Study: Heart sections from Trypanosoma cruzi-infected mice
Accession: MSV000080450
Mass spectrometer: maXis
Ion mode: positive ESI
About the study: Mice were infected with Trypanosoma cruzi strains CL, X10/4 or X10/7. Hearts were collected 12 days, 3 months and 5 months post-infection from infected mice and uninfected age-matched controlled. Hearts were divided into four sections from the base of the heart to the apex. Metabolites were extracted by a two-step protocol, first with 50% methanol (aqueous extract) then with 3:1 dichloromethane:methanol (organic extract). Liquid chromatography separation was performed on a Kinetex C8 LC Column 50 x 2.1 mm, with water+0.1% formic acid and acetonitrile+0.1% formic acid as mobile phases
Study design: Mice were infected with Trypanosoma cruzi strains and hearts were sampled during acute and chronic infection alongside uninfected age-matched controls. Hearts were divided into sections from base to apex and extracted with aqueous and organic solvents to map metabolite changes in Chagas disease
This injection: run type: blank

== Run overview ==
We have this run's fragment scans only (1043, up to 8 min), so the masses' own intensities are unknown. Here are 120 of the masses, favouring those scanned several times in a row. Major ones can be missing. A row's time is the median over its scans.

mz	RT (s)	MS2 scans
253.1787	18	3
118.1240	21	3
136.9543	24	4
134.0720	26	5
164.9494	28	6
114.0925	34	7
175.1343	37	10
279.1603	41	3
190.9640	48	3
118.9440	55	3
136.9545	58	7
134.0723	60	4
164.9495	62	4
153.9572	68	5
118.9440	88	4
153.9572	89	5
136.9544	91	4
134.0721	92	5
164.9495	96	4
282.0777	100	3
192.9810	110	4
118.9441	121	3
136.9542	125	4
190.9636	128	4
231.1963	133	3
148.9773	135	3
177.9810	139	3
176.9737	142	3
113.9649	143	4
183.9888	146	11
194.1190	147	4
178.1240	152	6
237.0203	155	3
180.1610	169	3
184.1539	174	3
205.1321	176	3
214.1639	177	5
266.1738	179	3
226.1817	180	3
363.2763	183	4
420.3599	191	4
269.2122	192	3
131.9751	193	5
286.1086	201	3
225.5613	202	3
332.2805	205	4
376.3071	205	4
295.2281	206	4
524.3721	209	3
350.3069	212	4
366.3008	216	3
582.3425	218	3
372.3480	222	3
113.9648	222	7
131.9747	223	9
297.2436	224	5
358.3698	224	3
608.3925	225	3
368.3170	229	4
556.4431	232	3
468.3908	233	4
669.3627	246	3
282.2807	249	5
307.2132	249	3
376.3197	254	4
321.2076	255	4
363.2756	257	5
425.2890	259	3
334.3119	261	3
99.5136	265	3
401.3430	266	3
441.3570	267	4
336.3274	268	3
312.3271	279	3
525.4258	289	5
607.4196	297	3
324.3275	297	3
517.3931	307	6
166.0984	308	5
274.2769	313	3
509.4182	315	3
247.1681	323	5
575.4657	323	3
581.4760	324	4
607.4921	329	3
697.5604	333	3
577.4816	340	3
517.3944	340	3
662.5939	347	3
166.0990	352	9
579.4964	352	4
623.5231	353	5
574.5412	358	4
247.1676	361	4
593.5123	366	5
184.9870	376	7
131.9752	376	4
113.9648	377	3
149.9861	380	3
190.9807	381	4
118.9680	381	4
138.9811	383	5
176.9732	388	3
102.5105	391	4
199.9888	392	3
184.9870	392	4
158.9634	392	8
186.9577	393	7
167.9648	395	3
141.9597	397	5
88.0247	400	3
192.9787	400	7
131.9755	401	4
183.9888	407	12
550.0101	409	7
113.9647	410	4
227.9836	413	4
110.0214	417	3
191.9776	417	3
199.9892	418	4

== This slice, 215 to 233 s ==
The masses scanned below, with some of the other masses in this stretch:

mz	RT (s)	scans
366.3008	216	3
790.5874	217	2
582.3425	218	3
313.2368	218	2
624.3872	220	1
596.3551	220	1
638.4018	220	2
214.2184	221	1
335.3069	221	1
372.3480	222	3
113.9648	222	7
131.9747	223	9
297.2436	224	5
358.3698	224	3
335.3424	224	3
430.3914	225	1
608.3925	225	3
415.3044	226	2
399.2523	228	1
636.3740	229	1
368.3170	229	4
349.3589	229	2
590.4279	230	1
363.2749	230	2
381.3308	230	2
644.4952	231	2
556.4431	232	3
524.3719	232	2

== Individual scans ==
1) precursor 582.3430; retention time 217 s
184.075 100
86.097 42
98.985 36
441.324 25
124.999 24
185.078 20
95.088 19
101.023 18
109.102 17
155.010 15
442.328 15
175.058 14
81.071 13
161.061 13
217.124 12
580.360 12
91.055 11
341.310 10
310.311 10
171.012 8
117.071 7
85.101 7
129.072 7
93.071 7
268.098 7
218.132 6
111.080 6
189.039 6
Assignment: Composition C27H53NO10P+; not identified further. Estimated probability 0.94. Class: Glycerophospholipids.
Peak formulas, by exact mass:
- 81.071: C6H9+
- 85.101: C6H13+
- 86.097: C5H12N+
- 91.055: C7H7+
- 93.071: C7H9+
- 98.985: H4O4P+
- 101.023: C4H5O3+
- 109.102: C8H13+
- 111.080: C7H11O+
- 117.071: C9H9+
- 124.999: C2H6O4P+
- 155.010: C3H8O5P+
- 161.061: C10H9O2+
- 189.039: C7H9O6+
- 217.124: C14H17O2+
- 268.098: C16H14NO3+
- 310.311: C20H40NO+
- 441.324: C25H45O6+
- 442.328: C21H49NO6P+

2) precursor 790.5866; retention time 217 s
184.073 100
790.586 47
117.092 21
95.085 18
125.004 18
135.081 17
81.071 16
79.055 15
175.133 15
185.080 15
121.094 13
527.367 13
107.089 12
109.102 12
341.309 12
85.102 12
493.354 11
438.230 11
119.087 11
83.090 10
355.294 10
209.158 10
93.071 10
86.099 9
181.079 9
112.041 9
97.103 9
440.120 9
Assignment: Fragments with one fitting formula: 112.041 C5H6NO2+, 109.102 C8H13+, 97.103 C7H13+, 93.071 C7H9+, 85.102 C6H13+, 81.071 C6H9+, 79.055 C6H7+. No formula scored well. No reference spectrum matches.

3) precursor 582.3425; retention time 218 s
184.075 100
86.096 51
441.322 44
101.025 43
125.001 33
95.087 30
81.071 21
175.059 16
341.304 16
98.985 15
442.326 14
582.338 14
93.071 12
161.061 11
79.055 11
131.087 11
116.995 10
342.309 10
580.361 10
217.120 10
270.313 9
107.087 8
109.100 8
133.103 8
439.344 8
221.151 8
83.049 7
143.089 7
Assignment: Composition C27H53NO10P+; not identified further. Estimated probability 0.94. Class: Glycerophospholipids.
Peak formulas, by exact mass:
- 79.055: C6H7+
- 81.071: C6H9+
- 83.049: C5H7O+
- 86.096: C5H12N+
- 93.071: C7H9+
- 98.985: H4O4P+
- 101.025: C4H5O3+
- 107.087: C8H11+
- 109.100: C8H13+
- 125.001: C2H6O4P+
- 131.087: C10H11+
- 161.061: C10H9O2+
- 175.059: C7H11O5+
- 270.313: C18H40N+
- 341.304: C21H41O3+
- 439.344: C26H47O5+
- 441.322: C25H45O6+
- 582.338: C27H53NO10P+ precursor

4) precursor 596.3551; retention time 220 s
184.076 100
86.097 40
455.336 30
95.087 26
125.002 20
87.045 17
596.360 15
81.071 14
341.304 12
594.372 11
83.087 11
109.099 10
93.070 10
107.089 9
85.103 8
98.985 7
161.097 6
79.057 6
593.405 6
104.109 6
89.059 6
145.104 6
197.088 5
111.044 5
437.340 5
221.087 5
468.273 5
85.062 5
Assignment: Composition C28H55NO10P+; not identified further. Estimated probability 0.96.
Peak formulas, by exact mass:
- 81.071: C6H9+
- 83.087: C6H11+
- 85.103: C6H13+
- 86.097: C5H12N+
- 87.045: C4H7O2+
- 89.059: C4H9O2+
- 93.070: C7H9+
- 95.087: C7H11+
- 98.985: H4O4P+
- 111.044: C6H7O2+
- 125.002: C2H6O4P+
- 161.097: C11H13O+
- 184.076: C12H10NO+
- 341.304: C21H41O3+
- 437.340: C23H50O5P+
- 455.336: C26H47O6+
- 468.273: C21H43NO8P+
- 596.360: C28H55NO10P+ precursor

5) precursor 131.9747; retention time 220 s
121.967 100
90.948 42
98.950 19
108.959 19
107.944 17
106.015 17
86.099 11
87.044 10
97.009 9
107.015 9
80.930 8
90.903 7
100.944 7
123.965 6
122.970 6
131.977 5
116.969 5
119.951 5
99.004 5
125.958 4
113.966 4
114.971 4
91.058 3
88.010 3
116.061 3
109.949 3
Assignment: Reads as inorganic or metal-containing ion. Estimated probability 0.80.

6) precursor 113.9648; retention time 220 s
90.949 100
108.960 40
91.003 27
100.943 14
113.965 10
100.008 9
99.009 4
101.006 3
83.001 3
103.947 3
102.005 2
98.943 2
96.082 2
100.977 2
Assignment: Probably not a sample metabolite as such: iron adduct ion, FeC2H4NO+. This scan alone may not settle the call. Estimated probability 0.94.

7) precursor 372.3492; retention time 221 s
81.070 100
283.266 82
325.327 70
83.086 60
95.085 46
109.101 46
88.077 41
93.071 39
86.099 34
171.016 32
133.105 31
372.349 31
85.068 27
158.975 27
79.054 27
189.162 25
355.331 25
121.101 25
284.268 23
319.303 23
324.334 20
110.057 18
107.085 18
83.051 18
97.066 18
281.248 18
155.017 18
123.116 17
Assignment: Best ion formula, uncertain: C22H46NO3+. This scan alone may not settle the call. Estimated probability 0.87.
Peak formulas, by exact mass:
- 79.054: C6H7+
- 81.070: C6H9+
- 83.086: C6H11+
- 88.077: C4H10NO+
- 93.071: C7H9+
- 95.085: C7H11+
- 97.066: C6H9O+
- 107.085: C8H11+
- 109.101: C8H13+
- 121.101: C9H13+
- 123.116: C9H15+
- 189.162: C14H21+
- 283.266: C18H35O2+ (C4H11NO lost)
- 319.303: C22H39O+ (2 H2O + NH3 lost)
- 372.349: C22H46NO3+ precursor

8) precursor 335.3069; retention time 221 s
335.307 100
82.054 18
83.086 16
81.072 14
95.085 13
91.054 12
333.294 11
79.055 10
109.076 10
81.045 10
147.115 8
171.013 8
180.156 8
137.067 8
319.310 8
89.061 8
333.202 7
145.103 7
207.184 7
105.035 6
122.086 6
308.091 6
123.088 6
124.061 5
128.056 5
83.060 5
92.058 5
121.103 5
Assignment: Fragments with one fitting formula: 121.103 C9H13+, 89.061 C4H9O2+, 83.086 C6H11+, 81.045 C4H5N2+, 79.055 C6H7+. Possible markers: 89.061 (polyethylene glycol unit). No formula scored well. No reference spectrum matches.

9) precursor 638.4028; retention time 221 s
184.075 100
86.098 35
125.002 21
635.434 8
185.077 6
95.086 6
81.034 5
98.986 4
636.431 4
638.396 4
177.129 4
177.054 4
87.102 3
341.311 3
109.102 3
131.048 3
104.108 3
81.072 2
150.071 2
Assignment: Tentatively the lipid PC 23:1;O2 (C31H60NO10P, [M+H]+). Estimated probability 0.61.
Peak formulas, by exact mass:
- 81.034: C5H5O+
- 86.098: C5H12N+
- 95.086: C7H11+
- 98.986: H4O4P+
- 125.002: C2H6O4P+
- 184.075: C12H10NO+
- 638.396: C31H61NO10P+ precursor

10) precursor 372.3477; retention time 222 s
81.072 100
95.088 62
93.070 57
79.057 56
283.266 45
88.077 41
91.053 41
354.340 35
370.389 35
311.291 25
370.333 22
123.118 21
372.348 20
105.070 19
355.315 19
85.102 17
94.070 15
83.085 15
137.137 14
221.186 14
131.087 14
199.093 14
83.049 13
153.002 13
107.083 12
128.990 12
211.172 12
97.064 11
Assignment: Best ion formula, uncertain: C22H46NO3+. Much of the strong signal is not assigned to this ion.

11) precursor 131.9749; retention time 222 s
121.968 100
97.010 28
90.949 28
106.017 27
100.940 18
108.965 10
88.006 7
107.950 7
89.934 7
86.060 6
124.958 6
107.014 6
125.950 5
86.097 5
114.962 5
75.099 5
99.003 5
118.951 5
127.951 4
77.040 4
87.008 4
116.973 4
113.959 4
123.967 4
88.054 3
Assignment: Reads as inorganic or metal-containing ion. This scan alone may not settle the call. Estimated probability 0.78.

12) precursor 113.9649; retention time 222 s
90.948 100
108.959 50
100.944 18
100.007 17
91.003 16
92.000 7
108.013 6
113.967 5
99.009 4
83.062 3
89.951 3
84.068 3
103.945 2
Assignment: Probably not a sample metabolite as such: iron adduct ion, FeC2H4NO+. Estimated probability 0.96.

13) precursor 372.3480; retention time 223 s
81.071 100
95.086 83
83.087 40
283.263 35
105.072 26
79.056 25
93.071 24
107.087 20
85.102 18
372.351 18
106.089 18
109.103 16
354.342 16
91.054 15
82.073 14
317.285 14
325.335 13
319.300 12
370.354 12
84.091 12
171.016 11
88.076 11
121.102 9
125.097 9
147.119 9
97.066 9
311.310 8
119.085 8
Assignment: Best ion formula, uncertain: C22H46NO3+. Estimated probability 0.89.
Peak formulas, by exact mass:
- 79.056: C6H7+
- 81.071: C6H9+
- 83.087: C6H11+
- 85.102: C6H13+
- 88.076: C4H10NO+
- 91.054: C7H7+
- 93.071: C7H9+
- 95.086: C7H11+
- 97.066: C6H9O+
- 105.072: C8H9+
- 107.087: C8H11+
- 119.085: C9H11+
- 121.102: C9H13+
- 125.097: C8H13O+
- 283.263: C18H35O2+ (C4H11NO lost)
- 319.300: C22H39O+ (2 H2O + NH3 lost)
- 372.351: C22H46NO3+ precursor

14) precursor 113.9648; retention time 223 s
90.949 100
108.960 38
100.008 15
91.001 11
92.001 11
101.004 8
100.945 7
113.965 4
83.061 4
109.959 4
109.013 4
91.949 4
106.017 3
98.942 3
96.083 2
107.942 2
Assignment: Probably not a sample metabolite as such: iron adduct ion, FeC2H4NO+. This scan alone may not settle the call. Estimated probability 0.94.

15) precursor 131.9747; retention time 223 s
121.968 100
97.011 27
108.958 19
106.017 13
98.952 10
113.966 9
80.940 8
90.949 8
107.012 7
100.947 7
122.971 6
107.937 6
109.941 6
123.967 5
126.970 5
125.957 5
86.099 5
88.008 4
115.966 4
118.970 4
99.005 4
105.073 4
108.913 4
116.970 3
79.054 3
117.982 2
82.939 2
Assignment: Reads as inorganic or metal-containing ion. Estimated probability 0.80.

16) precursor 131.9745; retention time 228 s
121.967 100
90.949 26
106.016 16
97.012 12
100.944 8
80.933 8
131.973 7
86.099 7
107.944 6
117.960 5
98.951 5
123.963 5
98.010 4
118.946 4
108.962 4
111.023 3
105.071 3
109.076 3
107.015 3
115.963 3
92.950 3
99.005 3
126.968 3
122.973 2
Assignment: Reads as inorganic or metal-containing ion. Estimated probability 0.80.

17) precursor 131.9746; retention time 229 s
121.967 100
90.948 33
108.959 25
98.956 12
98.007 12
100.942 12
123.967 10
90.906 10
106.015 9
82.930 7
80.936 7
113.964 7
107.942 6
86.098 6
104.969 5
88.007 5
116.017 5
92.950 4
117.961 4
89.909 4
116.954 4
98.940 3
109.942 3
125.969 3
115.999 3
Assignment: Reads as inorganic or metal-containing ion. Estimated probability 0.80.

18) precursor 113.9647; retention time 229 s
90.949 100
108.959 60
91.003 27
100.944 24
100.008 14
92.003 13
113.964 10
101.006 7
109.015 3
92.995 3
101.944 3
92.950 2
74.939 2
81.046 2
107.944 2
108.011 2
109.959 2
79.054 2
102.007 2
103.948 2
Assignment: Probably not a sample metabolite as such: iron adduct ion, FeC2H4NO+. This scan alone may not settle the call. Estimated probability 0.94.

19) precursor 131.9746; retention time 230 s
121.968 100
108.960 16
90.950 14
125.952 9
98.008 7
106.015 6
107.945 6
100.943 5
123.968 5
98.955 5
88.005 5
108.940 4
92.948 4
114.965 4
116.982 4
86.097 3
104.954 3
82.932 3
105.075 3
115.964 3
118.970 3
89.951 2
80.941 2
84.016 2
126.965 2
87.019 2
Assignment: Reads as inorganic or metal-containing ion. This scan alone may not settle the call. Estimated probability 0.78.

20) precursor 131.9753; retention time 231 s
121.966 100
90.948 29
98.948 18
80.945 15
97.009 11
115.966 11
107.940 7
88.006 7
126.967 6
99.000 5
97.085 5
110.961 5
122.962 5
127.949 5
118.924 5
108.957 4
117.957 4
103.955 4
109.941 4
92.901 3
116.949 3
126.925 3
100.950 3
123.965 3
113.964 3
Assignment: Reads as inorganic or metal-containing ion. This scan alone may not settle the call. Estimated probability 0.78.

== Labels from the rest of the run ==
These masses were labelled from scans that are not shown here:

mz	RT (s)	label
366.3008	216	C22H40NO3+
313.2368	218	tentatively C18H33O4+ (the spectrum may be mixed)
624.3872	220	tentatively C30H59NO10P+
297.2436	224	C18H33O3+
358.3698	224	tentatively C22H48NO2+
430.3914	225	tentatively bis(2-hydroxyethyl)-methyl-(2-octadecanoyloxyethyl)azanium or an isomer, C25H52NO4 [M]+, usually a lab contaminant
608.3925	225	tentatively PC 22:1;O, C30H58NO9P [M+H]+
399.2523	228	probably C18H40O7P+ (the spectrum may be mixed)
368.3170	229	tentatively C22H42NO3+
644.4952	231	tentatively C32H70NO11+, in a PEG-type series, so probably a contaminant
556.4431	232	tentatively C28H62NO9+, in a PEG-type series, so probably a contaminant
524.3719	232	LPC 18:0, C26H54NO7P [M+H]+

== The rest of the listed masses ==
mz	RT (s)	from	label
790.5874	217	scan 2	unknown
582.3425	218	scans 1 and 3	C27H53NO10P+
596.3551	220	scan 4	C28H55NO10P+
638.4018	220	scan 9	tentatively PC 23:1;O2, C31H60NO10P [M+H]+
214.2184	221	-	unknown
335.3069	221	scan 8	unknown
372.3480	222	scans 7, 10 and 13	tentatively C22H46NO3+
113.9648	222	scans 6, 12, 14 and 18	probably an iron adduct ion
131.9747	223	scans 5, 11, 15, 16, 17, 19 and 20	probably an inorganic or metal-containing ion
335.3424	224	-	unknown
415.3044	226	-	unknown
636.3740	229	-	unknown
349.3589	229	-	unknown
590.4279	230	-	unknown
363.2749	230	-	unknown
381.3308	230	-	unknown